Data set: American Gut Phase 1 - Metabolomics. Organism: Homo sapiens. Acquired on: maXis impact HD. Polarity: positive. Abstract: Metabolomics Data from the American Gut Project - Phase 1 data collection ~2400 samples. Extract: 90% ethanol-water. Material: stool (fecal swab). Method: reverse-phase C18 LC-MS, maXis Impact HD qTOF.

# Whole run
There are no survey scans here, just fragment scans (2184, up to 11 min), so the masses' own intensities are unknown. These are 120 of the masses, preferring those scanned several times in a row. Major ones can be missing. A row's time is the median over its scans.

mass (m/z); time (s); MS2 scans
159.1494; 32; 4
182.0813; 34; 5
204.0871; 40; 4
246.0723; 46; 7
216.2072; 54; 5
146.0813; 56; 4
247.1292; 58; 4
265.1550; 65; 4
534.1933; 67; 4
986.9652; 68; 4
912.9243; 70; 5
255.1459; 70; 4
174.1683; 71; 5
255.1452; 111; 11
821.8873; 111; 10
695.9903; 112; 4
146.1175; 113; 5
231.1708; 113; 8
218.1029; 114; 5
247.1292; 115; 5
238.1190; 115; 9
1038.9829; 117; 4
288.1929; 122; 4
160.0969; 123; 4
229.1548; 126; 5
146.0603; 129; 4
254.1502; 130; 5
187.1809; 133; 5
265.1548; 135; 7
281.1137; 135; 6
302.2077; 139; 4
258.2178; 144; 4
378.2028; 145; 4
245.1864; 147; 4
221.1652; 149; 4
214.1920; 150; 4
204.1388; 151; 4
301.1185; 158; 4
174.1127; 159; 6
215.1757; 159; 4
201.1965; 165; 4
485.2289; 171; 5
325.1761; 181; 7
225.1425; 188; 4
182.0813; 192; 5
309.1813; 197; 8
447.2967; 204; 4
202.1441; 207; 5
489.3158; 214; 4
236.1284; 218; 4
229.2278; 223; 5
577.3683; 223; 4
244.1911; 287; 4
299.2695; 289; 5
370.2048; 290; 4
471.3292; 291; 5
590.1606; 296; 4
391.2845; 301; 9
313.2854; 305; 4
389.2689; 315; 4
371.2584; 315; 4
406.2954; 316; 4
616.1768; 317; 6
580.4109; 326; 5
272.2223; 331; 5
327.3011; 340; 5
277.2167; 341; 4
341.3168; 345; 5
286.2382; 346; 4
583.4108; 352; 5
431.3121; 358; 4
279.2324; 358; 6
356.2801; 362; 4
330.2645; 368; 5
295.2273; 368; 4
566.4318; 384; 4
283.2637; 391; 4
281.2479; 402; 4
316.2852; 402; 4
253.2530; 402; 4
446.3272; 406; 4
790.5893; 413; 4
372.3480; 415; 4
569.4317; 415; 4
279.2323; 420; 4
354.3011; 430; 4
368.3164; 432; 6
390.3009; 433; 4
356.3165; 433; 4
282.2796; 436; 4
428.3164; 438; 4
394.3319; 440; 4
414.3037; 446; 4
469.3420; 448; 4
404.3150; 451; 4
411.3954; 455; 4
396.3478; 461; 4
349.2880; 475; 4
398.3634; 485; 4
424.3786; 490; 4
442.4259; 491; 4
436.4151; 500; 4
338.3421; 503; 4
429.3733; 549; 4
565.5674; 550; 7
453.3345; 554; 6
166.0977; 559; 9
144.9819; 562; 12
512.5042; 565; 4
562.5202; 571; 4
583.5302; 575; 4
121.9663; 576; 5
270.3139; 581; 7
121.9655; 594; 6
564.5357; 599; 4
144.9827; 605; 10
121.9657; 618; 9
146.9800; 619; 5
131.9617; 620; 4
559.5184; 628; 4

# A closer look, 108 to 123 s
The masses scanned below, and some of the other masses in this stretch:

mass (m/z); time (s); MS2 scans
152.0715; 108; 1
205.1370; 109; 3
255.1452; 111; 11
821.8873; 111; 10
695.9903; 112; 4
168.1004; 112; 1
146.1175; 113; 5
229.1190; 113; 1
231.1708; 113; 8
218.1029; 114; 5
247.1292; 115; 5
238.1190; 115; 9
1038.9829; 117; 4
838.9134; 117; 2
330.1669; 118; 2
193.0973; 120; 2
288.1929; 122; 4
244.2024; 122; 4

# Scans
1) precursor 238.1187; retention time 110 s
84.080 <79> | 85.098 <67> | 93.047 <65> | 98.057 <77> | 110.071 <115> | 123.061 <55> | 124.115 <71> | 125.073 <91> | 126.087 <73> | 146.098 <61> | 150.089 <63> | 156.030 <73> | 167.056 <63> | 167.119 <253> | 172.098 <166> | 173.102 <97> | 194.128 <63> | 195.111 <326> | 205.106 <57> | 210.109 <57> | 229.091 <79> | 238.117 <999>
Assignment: Precursor loses CO2 to 194.128. No confident formula. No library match.

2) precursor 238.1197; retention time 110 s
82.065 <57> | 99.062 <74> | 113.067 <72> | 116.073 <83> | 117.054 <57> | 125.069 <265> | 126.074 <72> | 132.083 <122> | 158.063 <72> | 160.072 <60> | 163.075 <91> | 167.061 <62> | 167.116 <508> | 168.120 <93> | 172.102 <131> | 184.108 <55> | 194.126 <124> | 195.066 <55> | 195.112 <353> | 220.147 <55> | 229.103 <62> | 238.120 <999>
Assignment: Precursor loses C6H6 to 160.072. Fragments with one fitting formula: 82.065 C5H8N+. No confident formula. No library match.

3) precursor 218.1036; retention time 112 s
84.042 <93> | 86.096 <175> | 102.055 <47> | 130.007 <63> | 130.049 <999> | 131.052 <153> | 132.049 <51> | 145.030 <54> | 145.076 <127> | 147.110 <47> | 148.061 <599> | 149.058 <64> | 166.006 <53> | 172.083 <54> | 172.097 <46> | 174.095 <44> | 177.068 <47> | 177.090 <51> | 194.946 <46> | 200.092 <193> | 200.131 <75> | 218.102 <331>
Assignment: Precursor loses H2O to 200.092. Fragments with one fitting formula: 145.076 C9H9N2+, 130.049 C5H8NO3+, 86.096 C5H12N+. Commonly read as 86.096 (leucine or isoleucine immonium), though other structures fit. No confident formula. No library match.

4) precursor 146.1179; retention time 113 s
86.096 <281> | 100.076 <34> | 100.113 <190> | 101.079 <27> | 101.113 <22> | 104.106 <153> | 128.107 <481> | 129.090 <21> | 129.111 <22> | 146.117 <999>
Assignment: The ion is C7H16NO2+.
Assigned peaks: 86.096: C5H12N+ (C2H4O2 lost); 100.076: C5H10NO+ (C2H6O lost); 100.113: C6H14N+ (CH2O2 lost); 104.106: C5H14NO+ (C2H2O lost); 128.107: C7H14NO+ (H2O lost); 146.117: precursor

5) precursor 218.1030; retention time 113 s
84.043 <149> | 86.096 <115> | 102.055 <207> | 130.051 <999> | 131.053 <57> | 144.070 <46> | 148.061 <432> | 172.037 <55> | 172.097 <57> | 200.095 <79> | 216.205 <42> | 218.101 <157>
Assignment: Ion formula probably C9H16NO5+. A better scan would help confirm this.

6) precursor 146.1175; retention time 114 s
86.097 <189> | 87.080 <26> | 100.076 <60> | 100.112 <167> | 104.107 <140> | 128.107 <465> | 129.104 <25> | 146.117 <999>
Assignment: The ion is C7H16NO2+.
Assigned peaks: 86.097: C5H12N+ (C2H4O2 lost); 87.080: C5H11O+ (C2H5NO lost); 100.076: C5H10NO+ (C2H6O lost); 100.112: C6H14N+ (CH2O2 lost); 104.107: C5H14NO+ (C2H2O lost); 128.107: C7H14NO+ (H2O lost); 146.117: precursor

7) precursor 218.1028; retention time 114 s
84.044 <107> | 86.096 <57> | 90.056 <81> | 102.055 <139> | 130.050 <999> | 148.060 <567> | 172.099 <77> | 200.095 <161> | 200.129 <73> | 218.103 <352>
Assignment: Ion C9H16NO5+, likely [M+H]+ of C9H15NO5; structure open. Likely class: Carboxylic acids and derivatives.
Possible structures for C9H15NO5 [M+H]+ (probability): 0.41 2-(butanoylamino)pentanedioic acid, CCCC(=O)NC(CCC(=O)O)C(=O)O; 0.59 something else
Assigned peaks: 84.044: C4H6NO+; 86.096: C5H12N+; 90.056: C3H8NO2+; 102.055: C4H8NO2+; 130.050: C5H8NO3+ (C4H8O2 lost); 148.060: C5H10NO4+ (C4H6O lost); 218.103: precursor

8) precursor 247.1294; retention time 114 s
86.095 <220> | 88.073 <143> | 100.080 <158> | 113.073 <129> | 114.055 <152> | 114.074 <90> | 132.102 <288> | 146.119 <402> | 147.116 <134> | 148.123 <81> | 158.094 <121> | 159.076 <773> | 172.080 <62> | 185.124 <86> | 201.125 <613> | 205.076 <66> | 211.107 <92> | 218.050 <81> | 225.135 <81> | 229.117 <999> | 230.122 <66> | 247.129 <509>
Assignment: Ion formula probably C10H19N2O5+. Another ion of the same compound would help confirm this.

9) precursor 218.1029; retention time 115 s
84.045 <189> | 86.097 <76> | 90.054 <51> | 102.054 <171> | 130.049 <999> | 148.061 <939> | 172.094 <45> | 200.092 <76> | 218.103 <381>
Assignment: Ion C9H16NO5+, likely [M+H]+ of C9H15NO5; structure open. Likely class: Carboxylic acids and derivatives.
Possible structures for C9H15NO5 [M+H]+ (probability): 0.42 2-(butanoylamino)pentanedioic acid, CCCC(=O)NC(CCC(=O)O)C(=O)O; 0.58 something else
Assigned peaks: 84.045: C4H6NO+; 86.097: C5H12N+; 90.054: C3H8NO2+; 102.054: C4H8NO2+; 130.049: C5H8NO3+ (C4H8O2 lost); 148.061: C5H10NO4+ (C4H6O lost); 200.092: C9H14NO4+ (H2O lost); 218.103: precursor

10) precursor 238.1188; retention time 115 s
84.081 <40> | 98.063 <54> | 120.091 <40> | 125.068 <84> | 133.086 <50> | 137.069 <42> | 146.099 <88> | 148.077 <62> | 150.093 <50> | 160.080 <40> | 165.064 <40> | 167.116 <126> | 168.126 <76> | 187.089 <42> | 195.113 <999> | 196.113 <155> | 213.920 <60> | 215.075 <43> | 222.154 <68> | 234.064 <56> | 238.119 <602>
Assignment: The ion is C11H16N3O3+. Another ion of the same compound would help confirm this.
Assigned peaks: 84.081: C5H10N+; 195.113: C10H15N2O2+ (HNCO lost); 238.119: precursor

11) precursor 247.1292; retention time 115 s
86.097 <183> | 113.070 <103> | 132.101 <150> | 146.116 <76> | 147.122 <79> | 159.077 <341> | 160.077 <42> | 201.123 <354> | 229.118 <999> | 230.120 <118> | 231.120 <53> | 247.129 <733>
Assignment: Ion C10H19N2O5+, likely [M+H]+ of C10H18N2O5; structure open. Likely class: Carboxylic acids and derivatives.
Assigned peaks: 86.097: C5H12N+; 113.070: C5H9N2O+; 132.101: C6H14NO2+; 159.077: C6H11N2O3+ (C4H8O2 lost); 201.123: C9H17N2O3+ (CH2O2 lost); 229.118: C10H17N2O4+ (H2O lost); 247.129: precursor

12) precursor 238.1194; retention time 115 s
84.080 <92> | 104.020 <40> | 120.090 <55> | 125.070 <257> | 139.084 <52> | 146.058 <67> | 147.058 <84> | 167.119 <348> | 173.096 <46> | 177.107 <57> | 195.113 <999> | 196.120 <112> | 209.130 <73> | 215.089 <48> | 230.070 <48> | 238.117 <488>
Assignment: Precursor loses HNCO to 195.113. Fragments with one fitting formula: 84.080 C5H10N+. No confident formula. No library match.

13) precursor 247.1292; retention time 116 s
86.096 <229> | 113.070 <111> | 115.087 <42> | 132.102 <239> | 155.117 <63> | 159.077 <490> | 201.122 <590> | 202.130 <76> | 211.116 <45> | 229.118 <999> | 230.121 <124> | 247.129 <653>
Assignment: Ion C10H19N2O5+, likely [M+H]+ of C10H18N2O5; structure open. Likely class: Carboxylic acids and derivatives.
Assigned peaks: 86.096: C5H12N+; 115.087: C5H11N2O+; 132.102: C6H14NO2+; 155.117: C8H15N2O+ (C2H4O4 lost); 159.077: C6H11N2O3+ (C4H8O2 lost); 229.118: C10H17N2O4+ (H2O lost); 247.129: precursor

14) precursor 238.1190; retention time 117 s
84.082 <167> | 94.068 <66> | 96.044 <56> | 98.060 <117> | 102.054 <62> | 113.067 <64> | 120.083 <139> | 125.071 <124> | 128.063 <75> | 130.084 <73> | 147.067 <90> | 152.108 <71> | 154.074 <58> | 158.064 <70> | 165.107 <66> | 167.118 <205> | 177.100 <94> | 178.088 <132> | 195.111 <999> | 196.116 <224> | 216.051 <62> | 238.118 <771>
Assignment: The ion is C11H16N3O3+. Another ion of the same compound would help confirm this.

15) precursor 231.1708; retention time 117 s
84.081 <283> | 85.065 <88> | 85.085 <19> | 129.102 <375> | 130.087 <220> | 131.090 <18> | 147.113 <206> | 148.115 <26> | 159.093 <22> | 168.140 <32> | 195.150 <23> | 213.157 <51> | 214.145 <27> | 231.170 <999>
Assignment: The ion is C11H23N2O3+. Likely class: Carboxylic acids and derivatives.
Assigned peaks: 84.081: C5H10N+; 85.065: C5H9O+; 129.102: C6H13N2O+; 130.087: C6H12NO2+; 147.113: C6H15N2O2+ (C5H8O lost); 231.170: precursor

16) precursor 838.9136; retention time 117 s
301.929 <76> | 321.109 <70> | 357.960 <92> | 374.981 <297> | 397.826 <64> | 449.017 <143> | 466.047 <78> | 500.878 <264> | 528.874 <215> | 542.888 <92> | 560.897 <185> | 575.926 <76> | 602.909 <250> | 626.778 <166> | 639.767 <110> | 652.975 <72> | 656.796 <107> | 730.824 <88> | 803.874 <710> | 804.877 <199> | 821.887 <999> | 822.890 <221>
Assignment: Precursor loses NH3 to 821.887, H2O + NH3 to 803.874. No confident formula. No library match.

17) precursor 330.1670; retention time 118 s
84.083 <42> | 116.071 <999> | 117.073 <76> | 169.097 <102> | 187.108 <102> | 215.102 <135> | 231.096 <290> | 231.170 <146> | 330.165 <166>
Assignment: [M+H]+ of C14H23N3O6; probably Val-Asp-Pro, CC(C)C(N)C(=O)NC(CC(=O)O)C(=O)N1CCCC1C(=O)O or a near isomer. Likely class: Carboxylic acids and derivatives.
Assigned peaks: 116.071: C5H10NO2+; 169.097: C8H13N2O2+; 187.108: C8H15N2O3+; 215.102: C9H15N2O4+; 231.170: C11H23N2O3+ (C3HNO3 lost); 330.165: precursor

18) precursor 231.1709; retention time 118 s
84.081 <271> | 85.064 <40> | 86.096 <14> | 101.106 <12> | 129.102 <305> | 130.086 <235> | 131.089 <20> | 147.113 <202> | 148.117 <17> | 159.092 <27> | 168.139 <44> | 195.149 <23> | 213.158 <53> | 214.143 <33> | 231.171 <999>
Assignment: The ion is C11H23N2O3+.
Assigned peaks: 84.081: C5H10N+; 85.064: C5H9O+; 86.096: C5H12N+; 129.102: C6H13N2O+; 130.086: C6H12NO2+; 147.113: C6H15N2O2+ (C5H8O lost); 195.149: C11H19N2O+ (2 H2O lost); 214.143: C11H20NO3+ (NH3 lost); 231.171: precursor

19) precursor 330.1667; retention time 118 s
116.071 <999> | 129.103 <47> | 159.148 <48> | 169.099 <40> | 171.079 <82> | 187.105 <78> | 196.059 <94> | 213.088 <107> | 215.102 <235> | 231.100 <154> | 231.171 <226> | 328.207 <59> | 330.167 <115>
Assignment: [M+H]+ of C14H23N3O6; probably Val-Asp-Pro, CC(C)C(N)C(=O)NC(CC(=O)O)C(=O)N1CCCC1C(=O)O or a near isomer.
Assigned peaks: 116.071: C5H10NO2+; 129.103: C6H13N2O+; 215.102: C9H15N2O4+; 231.100: C12H13N3O2+•; 231.171: C11H23N2O3+ (C3HNO3 lost); 330.167: precursor

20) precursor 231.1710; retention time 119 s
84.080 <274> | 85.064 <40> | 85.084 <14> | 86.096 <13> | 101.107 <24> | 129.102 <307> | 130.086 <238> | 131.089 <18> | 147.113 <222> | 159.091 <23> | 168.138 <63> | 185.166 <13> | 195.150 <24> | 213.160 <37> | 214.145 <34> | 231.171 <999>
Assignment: Ion C11H23N2O3+, likely [M+H]+ of C11H22N2O3; structure open. Likely class: Carboxylic acids and derivatives.
Possible structures for C11H22N2O3 [M+H]+ (probability): 0.12 6-amino-2-(3-methylbutanoylamino)hexanoic acid, CC(C)CC(=O)NC(CCCCN)C(=O)O; 0.12 Lys-C5:0, CCCCC(=O)NC(CCCCN)C(=O)O (in silico); 0.03 2-amino-6-(pentanoylamino)hexanoic acid, CCCCC(=O)NCCCCC(N)C(=O)O (in silico); 0.73 something else
Assigned peaks: 84.080: C5H10N+; 85.064: C5H9O+; 86.096: C5H12N+; 101.107: C5H13N2+; 129.102: C6H13N2O+; 130.086: C6H12NO2+; 147.113: C6H15N2O2+ (C5H8O lost); 168.138: C10H18NO+ (CH5NO2 lost); 213.160: C11H21N2O2+ (H2O lost); 231.171: precursor

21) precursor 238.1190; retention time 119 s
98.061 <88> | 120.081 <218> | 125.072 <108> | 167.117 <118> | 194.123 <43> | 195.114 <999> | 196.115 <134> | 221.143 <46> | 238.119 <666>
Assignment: Ion formula probably C11H16N3O3+.
Possible structures for C11H15N3O3 [M+H]+ (probability): 0.10 O=C=NCCCCN1C(=O)C2CCCN2C1=O (in silico); 0.90 something else
Assigned peaks: 98.061: C5H8NO+; 120.081: C8H10N+; 125.072: C6H9N2O+; 167.117: C9H15N2O+ (C2HNO2 lost); 195.114: C10H15N2O2+ (HNCO lost); 238.119: precursor

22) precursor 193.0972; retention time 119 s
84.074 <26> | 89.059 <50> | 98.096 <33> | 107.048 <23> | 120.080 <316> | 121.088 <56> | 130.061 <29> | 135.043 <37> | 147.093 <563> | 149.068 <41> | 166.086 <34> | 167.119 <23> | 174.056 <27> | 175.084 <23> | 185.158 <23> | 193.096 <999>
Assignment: Ion formula probably C10H13N2O2+. Another ion of the same compound would help confirm this.

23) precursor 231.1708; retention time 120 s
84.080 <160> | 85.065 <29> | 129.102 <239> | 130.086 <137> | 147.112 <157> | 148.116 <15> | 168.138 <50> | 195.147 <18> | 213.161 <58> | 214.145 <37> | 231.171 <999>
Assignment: The ion is C11H23N2O3+. Likely class: Carboxylic acids and derivatives.
Assigned peaks: 84.080: C5H10N+; 85.065: C5H9O+; 129.102: C6H13N2O+; 130.086: C6H12NO2+; 147.112: C6H15N2O2+ (C5H8O lost); 168.138: C10H18NO+ (CH5NO2 lost); 214.145: C11H20NO3+ (NH3 lost); 231.171: precursor

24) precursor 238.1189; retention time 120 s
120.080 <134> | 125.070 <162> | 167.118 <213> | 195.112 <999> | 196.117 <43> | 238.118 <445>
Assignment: Ion formula probably C11H16N3O3+.
Possible structures for C11H15N3O3 [M+H]+ (probability): 0.10 O=C=NCCCCN1C(=O)C2CCCN2C1=O (in silico); 0.90 something else
Assigned peaks: 120.080: C8H10N+; 125.070: C6H9N2O+; 167.118: C9H15N2O+ (C2HNO2 lost); 195.112: C10H15N2O2+ (HNCO lost); 238.118: precursor

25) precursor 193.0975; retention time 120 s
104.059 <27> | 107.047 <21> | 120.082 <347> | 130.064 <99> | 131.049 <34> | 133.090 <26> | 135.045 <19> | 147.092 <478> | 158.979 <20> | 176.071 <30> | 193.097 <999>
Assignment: Ion C10H13N2O2+, likely [M+H]+ of C10H12N2O2; structure open. Likely class: Carboxylic acids and derivatives.
Possible structures for C10H12N2O2 [M+H]+ (probability): 0.41 2-(aminomethylideneamino)-3-phenylpropanoic acid, NC=NC(Cc1ccccc1)C(=O)O; 0.59 something else
Assigned peaks: 120.082: C8H10N+ (C2H3NO2 lost); 130.064: C9H8N+ (CH5NO2 lost); 131.049: C9H7O+ (CH6N2O lost); 135.045: C8H7O2+ (C2H6N2 lost); 147.092: C9H11N2+ (CH2O2 lost); 176.071: C10H10NO2+ (NH3 lost); 193.097: precursor

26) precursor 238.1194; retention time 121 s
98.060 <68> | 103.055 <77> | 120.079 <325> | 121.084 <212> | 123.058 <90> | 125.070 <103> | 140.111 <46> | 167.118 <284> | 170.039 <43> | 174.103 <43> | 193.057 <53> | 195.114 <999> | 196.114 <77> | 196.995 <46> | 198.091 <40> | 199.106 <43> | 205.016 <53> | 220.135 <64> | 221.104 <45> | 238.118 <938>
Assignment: Precursor loses HNCO to 195.114. Fragments with one fitting formula: 167.118 C9H15N2O+, 125.070 C6H9N2O+, 103.055 C8H7+, 98.060 C5H8NO+. No confident formula. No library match.

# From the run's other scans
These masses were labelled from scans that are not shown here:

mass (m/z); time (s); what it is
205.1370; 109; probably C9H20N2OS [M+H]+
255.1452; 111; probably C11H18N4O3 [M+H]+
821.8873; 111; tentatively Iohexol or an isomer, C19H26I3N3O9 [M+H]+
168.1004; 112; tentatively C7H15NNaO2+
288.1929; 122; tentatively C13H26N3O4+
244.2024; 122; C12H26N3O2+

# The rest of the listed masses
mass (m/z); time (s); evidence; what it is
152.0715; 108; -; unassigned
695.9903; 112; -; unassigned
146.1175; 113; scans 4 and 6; C7H16NO2+
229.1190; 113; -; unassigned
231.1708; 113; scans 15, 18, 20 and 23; probably C11H22N2O3 [M+H]+
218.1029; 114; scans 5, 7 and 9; probably C9H15NO5 [M+H]+
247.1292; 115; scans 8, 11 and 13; probably C10H18N2O5 [M+H]+
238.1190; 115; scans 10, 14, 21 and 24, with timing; probably [M+H-NH3]+ of the molecule that gives 255.1452 (C11H18N4O3)
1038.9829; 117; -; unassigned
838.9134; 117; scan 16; unassigned
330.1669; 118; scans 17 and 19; likely Val-Asp-Pro or an isomer, C14H23N3O6 [M+H]+
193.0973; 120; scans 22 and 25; probably C10H12N2O2 [M+H]+

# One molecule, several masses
- At 111 s, 2 masses probably come from one molecule, C11H18N4O3: 255.1452 [M+H]+ and 238.1190 [M+H-NH3]+.